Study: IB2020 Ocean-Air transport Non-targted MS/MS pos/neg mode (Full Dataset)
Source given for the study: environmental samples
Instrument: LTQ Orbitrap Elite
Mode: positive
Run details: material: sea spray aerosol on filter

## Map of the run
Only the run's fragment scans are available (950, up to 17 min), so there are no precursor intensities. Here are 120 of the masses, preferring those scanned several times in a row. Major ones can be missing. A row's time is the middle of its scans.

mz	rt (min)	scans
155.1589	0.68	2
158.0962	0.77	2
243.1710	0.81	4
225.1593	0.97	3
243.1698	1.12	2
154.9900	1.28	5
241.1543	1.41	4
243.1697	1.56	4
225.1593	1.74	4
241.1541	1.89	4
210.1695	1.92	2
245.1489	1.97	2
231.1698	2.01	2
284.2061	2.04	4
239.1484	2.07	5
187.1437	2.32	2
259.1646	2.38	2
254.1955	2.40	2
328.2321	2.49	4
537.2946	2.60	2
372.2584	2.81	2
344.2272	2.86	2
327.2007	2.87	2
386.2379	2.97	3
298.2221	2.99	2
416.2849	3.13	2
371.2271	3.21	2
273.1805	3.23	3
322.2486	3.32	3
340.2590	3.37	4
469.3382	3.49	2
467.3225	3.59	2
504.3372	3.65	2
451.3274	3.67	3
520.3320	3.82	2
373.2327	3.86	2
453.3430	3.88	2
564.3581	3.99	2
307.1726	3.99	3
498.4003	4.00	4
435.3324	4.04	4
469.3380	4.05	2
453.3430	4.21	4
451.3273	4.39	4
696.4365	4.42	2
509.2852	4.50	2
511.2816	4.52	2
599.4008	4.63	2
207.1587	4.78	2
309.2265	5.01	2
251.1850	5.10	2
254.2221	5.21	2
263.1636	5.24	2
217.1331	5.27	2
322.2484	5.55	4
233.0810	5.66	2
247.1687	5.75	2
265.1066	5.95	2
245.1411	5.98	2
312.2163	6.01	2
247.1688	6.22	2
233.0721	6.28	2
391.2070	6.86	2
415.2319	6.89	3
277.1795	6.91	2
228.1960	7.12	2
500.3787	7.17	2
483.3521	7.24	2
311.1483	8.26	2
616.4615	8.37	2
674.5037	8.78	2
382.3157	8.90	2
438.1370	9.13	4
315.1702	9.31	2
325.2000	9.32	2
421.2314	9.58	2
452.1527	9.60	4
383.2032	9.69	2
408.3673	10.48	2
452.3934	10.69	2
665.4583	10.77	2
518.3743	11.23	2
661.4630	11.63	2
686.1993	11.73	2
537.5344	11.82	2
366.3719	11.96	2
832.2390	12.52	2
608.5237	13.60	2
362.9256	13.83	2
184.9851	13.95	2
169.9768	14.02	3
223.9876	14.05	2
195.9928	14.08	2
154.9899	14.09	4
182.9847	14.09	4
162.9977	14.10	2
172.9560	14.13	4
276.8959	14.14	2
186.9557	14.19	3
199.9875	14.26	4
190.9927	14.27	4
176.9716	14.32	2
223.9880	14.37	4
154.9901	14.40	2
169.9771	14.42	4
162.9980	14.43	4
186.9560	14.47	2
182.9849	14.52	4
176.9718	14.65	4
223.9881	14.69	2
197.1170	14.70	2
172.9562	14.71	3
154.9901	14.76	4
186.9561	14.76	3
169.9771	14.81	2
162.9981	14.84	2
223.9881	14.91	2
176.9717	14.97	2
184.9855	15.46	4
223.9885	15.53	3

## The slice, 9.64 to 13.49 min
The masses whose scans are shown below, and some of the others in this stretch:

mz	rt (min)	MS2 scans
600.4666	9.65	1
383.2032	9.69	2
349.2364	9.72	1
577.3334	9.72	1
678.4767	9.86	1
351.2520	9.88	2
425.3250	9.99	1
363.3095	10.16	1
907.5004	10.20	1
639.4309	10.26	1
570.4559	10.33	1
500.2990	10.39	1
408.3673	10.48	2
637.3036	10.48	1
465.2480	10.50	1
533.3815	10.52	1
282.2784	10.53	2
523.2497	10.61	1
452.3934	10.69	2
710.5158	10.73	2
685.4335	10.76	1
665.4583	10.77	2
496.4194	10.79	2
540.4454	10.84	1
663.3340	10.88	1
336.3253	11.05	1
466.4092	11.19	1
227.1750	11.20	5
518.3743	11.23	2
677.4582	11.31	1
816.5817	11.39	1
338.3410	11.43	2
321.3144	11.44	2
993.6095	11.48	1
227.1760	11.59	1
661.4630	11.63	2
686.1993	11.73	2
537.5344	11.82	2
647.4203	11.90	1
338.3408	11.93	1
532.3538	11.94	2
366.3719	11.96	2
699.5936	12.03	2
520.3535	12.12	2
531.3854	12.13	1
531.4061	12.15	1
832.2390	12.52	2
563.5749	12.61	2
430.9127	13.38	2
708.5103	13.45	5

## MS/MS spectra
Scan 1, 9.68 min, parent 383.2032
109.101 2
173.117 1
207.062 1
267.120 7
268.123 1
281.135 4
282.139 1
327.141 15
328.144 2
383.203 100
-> Likely Tributyl citrate, CCCCOC(=O)CC(O)(CC(=O)OCCCC)C(=O)OCCCC (C18H32O7, [M+Na]+).
Fragment ions:
109.101 C8H13+
173.117 C9H17O3+
207.062 C9H12NaO4+ (loss of C9H20O3)
267.120 C12H20NaO5+ (loss of C6H12O2)
281.135 C13H22NaO5+ (loss of C5H10O2)
327.141 C14H24NaO7+ (loss of C4H8)
383.203 C18H32NaO7+ precursor
Structure candidates for C18H32O7 [M+Na]+, most likely first:
Tributyl citrate, CCCCOC(=O)CC(O)(CC(=O)OCCCC)C(=O)OCCCC 0.86
tris(2-methylpropyl) 2-hydroxypropane-1,2,3-tricarboxylate, CC(C)COC(=O)CC(O)(CC(=O)OCC(C)C)C(=O)OCC(C)C 0.06
other 0.08

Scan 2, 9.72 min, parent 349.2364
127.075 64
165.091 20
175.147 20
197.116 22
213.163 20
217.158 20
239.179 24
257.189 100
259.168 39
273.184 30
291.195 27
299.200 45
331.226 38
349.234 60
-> Composition C21H33O4+; not identified further.
Fragment ions:
127.075 C7H11O2+
165.091 C10H13O2+ (loss of C11H20O2)
175.147 C13H19+ (loss of C8H14O4)
197.116 C11H17O3+ (loss of C10H16O)
213.163 C16H21+ (loss of C5H12O4)
217.158 C15H21O+ (loss of C6H12O3)
239.179 C18H23+
257.189 C18H25O+ (loss of C3H8O3)
259.168 C17H23O2+ (loss of C4H10O2)
273.184 C18H25O2+ (loss of C3H8O2)
291.195 C18H27O3+ (loss of C3H6O)
299.200 C20H27O2+
331.226 C21H31O3+ (loss of H2O)
349.234 C21H33O4+ precursor

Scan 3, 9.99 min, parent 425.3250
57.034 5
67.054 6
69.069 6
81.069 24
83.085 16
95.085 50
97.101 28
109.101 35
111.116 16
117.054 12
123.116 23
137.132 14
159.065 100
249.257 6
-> Best ion formula, uncertain: C25H45O5+.
Fragment ions:
57.034 C3H5O+
67.054 C5H7+
69.069 C5H9+
81.069 C6H9+
83.085 C6H11+
95.085 C7H11+
97.101 C7H13+
109.101 C8H13+
111.116 C8H15+
117.054 C5H9O3+
123.116 C9H15+
137.132 C10H17+
159.065 C7H11O4+
249.257 C18H33+ (loss of C7H12O5)

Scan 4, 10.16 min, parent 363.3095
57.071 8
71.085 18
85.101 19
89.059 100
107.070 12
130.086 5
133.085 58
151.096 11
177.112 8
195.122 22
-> Composition C20H43O5+; not identified further.
Fragment ions:
57.071 C4H9+
71.085 C5H11+
85.101 C6H13+
107.070 C4H11O3+
151.096 C6H15O4+
195.122 C8H19O5+ (loss of C12H24)

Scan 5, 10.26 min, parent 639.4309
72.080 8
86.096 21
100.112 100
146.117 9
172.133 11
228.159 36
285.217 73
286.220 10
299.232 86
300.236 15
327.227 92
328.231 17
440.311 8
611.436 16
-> C33H59N4O8+; most likely C33H58N4O8 as [M+H]+. No structure assigned. Class: Peptidomimetics.
Fragment ions:
72.080 C4H10N+
86.096 C5H12N+
100.112 C6H14N+
146.117 C7H16NO2+
172.133 C9H18NO2+
228.159 C12H22NO3+
285.217 C15H29N2O3+
299.232 C16H31N2O3+
327.227 C17H31N2O4+
440.311 C23H42N3O5+ (loss of C10H17NO3)
611.436 C32H59N4O7+ (loss of CO)

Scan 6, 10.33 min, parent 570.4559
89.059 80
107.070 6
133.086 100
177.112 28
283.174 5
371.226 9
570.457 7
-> C29H64NO9+; most likely C29H60O9 as [M+NH4]+. No structure assigned. Class: Organooxygen compounds.
Fragment ions:
89.059 C4H9O2+
107.070 C4H11O3+
133.086 C6H13O3+
177.112 C8H17O4+
283.174 C12H27O7+
371.226 C16H35O9+ (loss of C13H29N)
570.457 C29H64NO9+ precursor
Structure candidates for C29H60O9 [M+NH4]+, most likely first:
CCCCCCCCCCCC(C)OCCOCCOCCOCCOCCOCCOCCOCCO 0.26
CCCCCCCCCCCCCOCCOCCOCCOCCOCCOCCOCCOCCO 0.14
CCCCCCCCCCC(CC)OCCOCCOCCOCCOCCOCCOCCOCCO (in silico) 0.04
CCCCCCC(CCCCCC)OCCOCCOCCOCCOCCOCCOCCOCCO (in silico) 0.03
other 0.53

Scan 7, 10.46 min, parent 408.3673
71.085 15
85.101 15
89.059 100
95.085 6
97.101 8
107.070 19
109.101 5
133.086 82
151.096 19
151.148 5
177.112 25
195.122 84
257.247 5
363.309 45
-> Tentatively 2-[2-[2-(2-tetradecoxyethoxy)ethoxy]ethoxy]ethanol, CCCCCCCCCCCCCCOCCOCCOCCOCCO or a related isomer (C22H46O5, [M+NH4]+).
Fragment ions:
71.085 C5H11+
85.101 C6H13+
95.085 C7H11+
97.101 C7H13+
107.070 C4H11O3+
109.101 C8H13+
151.096 C6H15O4+
151.148 C11H19+
195.122 C8H19O5+
363.309 C20H43O5+ (loss of C2H7N)

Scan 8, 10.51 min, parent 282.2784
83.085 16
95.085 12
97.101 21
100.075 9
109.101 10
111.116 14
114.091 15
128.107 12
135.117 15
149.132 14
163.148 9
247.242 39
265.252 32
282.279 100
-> A weak lead: FA 18:1 amide, C18H35NO, [M+H]+.
Fragment ions:
83.085 C6H11+ (loss of C12H25NO)
95.085 C7H11+ (loss of C11H25NO)
97.101 C7H13+ (loss of C11H23NO)
100.075 C5H10NO+ (loss of C13H26)
109.101 C8H13+ (loss of C10H23NO)
111.116 C8H15+ (loss of C10H21NO)
114.091 C6H12NO+ (loss of C12H24)
128.107 C7H14NO+ (loss of C11H22)
135.117 C10H15+
149.132 C11H17+
247.242 C18H31+ (loss of H2O + NH3)
265.252 C18H33O+ (loss of NH3)
282.279 C18H36NO+ precursor

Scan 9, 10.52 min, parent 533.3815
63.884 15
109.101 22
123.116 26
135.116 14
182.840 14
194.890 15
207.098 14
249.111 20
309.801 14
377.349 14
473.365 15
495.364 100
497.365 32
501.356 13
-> By mass alone: 135.116 C10H15+, 123.116 C9H15+, 109.101 C8H13+.

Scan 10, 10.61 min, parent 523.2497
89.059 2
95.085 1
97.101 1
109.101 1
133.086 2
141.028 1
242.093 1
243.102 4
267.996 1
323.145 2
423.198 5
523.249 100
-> By mass alone: 133.086 C6H13O3+, 109.101 C8H13+, 97.101 C7H13+, 95.085 C7H11+, 89.059 C4H9O2+.

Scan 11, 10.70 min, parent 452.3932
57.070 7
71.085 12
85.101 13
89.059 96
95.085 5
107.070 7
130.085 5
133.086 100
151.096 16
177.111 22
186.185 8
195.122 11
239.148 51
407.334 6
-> Likely CCCCCCCCCCCCCCOCCOCCOCCOCCOCCO or a close isomer (C24H50O6, [M+NH4]+). Class: Organooxygen compounds.
Fragment ions:
57.070 C4H9+
71.085 C5H11+
85.101 C6H13+
95.085 C7H11+
107.070 C4H11O3+
151.096 C6H15O4+
186.185 C11H24NO+
195.122 C8H19O5+
239.148 C10H23O6+

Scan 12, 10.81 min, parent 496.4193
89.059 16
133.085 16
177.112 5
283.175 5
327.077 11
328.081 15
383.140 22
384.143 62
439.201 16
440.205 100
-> Best ion formula, uncertain: C26H58NO7+. Some main peaks are unassigned, so the spectrum may be mixed.

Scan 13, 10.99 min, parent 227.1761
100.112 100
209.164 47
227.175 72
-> [M+H]+ of C12H22N2O2; best candidate, uncertain: 1,8-diazacyclotetradecane-2,7-dione, O=C1CCCCC(=O)NCCCCCCN1.
Fragment ions:
100.112 C6H14N+ (loss of C6H9NO2)
209.164 C12H21N2O+ (loss of H2O)
227.175 C12H23N2O2+ precursor
Structure candidates for C12H22N2O2 [M+H]+, most likely first:
1,8-diazacyclotetradecane-2,7-dione, O=C1CCCCC(=O)NCCCCCCN1 0.65
other 0.35

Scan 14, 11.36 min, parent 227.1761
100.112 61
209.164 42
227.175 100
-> [M+H]+ of C12H22N2O2; best candidate, uncertain: 1,8-diazacyclotetradecane-2,7-dione, O=C1CCCCC(=O)NCCCCCCN1.
Fragment ions:
100.112 C6H14N+ (loss of C6H9NO2)
209.164 C12H21N2O+ (loss of H2O)
227.175 C12H23N2O2+ precursor
Structure candidates for C12H22N2O2 [M+H]+, most likely first:
1,8-diazacyclotetradecane-2,7-dione, O=C1CCCCC(=O)NCCCCCCN1 0.65
other 0.35

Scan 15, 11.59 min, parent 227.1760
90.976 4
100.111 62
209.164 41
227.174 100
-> [M+H]+ of C12H22N2O2; best candidate, uncertain: 1,8-diazacyclotetradecane-2,7-dione, O=C1CCCCC(=O)NCCCCCCN1.
Fragment ions:
100.111 C6H14N+ (loss of C6H9NO2)
209.164 C12H21N2O+ (loss of H2O)
227.174 C12H23N2O2+ precursor
Structure candidates for C12H22N2O2 [M+H]+, most likely first:
1,8-diazacyclotetradecane-2,7-dione, O=C1CCCCC(=O)NCCCCCCN1 0.65
other 0.35

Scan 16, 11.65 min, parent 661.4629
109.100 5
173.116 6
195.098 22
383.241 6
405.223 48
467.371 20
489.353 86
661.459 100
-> By mass alone: 109.100 C8H13+. Tentative formulas, best first: C37H66NaO8+ 0.23.

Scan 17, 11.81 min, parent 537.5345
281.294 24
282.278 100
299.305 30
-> Likely N-[2-(hexadecanoylamino)ethyl]hexadecanamide, CCCCCCCCCCCCCCCC(=O)NCCNC(=O)CCCCCCCCCCCCCCC or a close isomer (C34H68N2O2, [M+H]+). Class: Fatty Acyls.
Fragment ions:
281.294 C18H37N2+
282.278 C18H36NO+
299.305 C18H39N2O+

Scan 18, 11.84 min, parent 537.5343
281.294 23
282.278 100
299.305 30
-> Likely N-[2-(hexadecanoylamino)ethyl]hexadecanamide, CCCCCCCCCCCCCCCC(=O)NCCNC(=O)CCCCCCCCCCCCCCC or a close isomer (C34H68N2O2, [M+H]+). Class: Fatty Acyls.
Fragment ions:
281.294 C18H37N2+
282.278 C18H36NO+
299.305 C18H39N2O+

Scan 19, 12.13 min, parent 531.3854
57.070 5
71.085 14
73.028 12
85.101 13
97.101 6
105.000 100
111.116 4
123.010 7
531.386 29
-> Tentative formulas, best first: C33H55O3S+ 0.84. The first would be C33H54O3S as [M+H]+. Under C33H55O3S+: peaks explained: 123.010 C3H7O3S+, 111.116 C8H15+, 105.000 C3H5O2S+, 97.101 C7H13+, 85.101 C6H13+, 73.028 C3H5O2+, 71.085 C5H11+, 57.070 C4H9+.

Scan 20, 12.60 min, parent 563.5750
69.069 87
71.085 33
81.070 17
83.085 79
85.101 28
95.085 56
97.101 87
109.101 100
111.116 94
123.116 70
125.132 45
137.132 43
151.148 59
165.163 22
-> Best ion formula, uncertain: C38H75O2+.
Fragment ions:
69.069 C5H9+
71.085 C5H11+
81.070 C6H9+
83.085 C6H11+
85.101 C6H13+
95.085 C7H11+
97.101 C7H13+
109.101 C8H13+
111.116 C8H15+
123.116 C9H15+
125.132 C9H17+
137.132 C10H17+
151.148 C11H19+
165.163 C12H21+

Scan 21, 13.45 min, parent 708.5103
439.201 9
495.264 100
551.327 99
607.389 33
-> Tentative formulas, best first: C44H71NO4P+ 0.16.

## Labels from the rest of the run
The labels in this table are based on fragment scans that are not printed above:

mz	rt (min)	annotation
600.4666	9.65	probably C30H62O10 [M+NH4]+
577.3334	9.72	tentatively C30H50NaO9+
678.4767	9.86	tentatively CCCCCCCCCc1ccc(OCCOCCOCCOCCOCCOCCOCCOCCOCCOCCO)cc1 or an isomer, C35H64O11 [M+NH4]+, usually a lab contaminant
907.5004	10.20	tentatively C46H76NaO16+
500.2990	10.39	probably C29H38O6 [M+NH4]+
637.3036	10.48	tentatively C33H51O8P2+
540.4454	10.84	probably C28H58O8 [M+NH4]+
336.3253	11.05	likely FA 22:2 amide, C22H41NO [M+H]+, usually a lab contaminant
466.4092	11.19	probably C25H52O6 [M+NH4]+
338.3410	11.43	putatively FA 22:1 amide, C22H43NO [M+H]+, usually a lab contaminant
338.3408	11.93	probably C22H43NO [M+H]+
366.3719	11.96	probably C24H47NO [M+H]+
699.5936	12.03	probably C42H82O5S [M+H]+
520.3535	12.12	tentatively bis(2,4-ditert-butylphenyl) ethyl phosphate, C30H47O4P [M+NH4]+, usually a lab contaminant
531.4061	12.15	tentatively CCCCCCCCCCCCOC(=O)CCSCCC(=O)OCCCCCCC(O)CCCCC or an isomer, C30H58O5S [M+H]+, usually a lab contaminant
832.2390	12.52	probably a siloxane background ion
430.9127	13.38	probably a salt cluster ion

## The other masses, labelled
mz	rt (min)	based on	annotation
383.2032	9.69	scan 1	likely Tributyl citrate, C18H32O7 [M+Na]+, usually a lab contaminant
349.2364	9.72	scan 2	C21H33O4+
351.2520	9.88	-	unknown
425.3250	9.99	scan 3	tentatively C25H45O5+
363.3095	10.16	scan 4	C20H43O5+
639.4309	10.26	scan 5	probably C33H58N4O8 [M+H]+
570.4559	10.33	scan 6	probably C29H60O9 [M+NH4]+
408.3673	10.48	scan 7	tentatively 2-[2-[2-(2-tetradecoxyethoxy)ethoxy]ethoxy]ethanol or an isomer, C22H46O5 [M+NH4]+, usually a lab contaminant
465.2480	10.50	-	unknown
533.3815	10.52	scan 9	unknown
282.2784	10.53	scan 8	tentatively FA 18:1 amide, C18H35NO [M+H]+, usually a lab contaminant
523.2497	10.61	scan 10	unknown
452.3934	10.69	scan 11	likely CCCCCCCCCCCCCCOCCOCCOCCOCCOCCO or an isomer, C24H50O6 [M+NH4]+, usually a lab contaminant
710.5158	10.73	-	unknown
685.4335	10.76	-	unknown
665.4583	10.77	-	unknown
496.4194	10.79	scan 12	tentatively C26H58NO7+ (the spectrum may be mixed)
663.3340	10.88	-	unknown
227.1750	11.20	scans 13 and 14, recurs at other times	tentatively 1,8-diazacyclotetradecane-2,7-dione, C12H22N2O2 [M+H]+, usually a lab contaminant (perhaps background, or a peak's tail)
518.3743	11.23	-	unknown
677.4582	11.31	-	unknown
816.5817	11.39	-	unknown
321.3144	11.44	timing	probably [M+H-NH3]+ of the molecule that gives 338.3410 (putatively FA 22:1 amide), usually a lab contaminant
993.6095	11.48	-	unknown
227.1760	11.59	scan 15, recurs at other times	tentatively 1,8-diazacyclotetradecane-2,7-dione, C12H22N2O2 [M+H]+, usually a lab contaminant (perhaps background, or a peak's tail)
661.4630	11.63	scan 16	unknown
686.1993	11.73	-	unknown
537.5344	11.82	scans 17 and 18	likely N-[2-(hexadecanoylamino)ethyl]hexadecanamide or an isomer, C34H68N2O2 [M+H]+, usually a lab contaminant
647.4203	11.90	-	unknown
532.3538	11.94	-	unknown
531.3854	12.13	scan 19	unknown
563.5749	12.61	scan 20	tentatively C38H75O2+
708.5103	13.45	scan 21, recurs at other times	unknown (perhaps background, or a peak's tail)

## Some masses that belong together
- At 11.43 min, 2 masses probably come from one molecule, putatively FA 22:1 amide (C22H43NO), usually a lab contaminant: 338.3410 [M+H]+ and 321.3144 [M+H-NH3]+.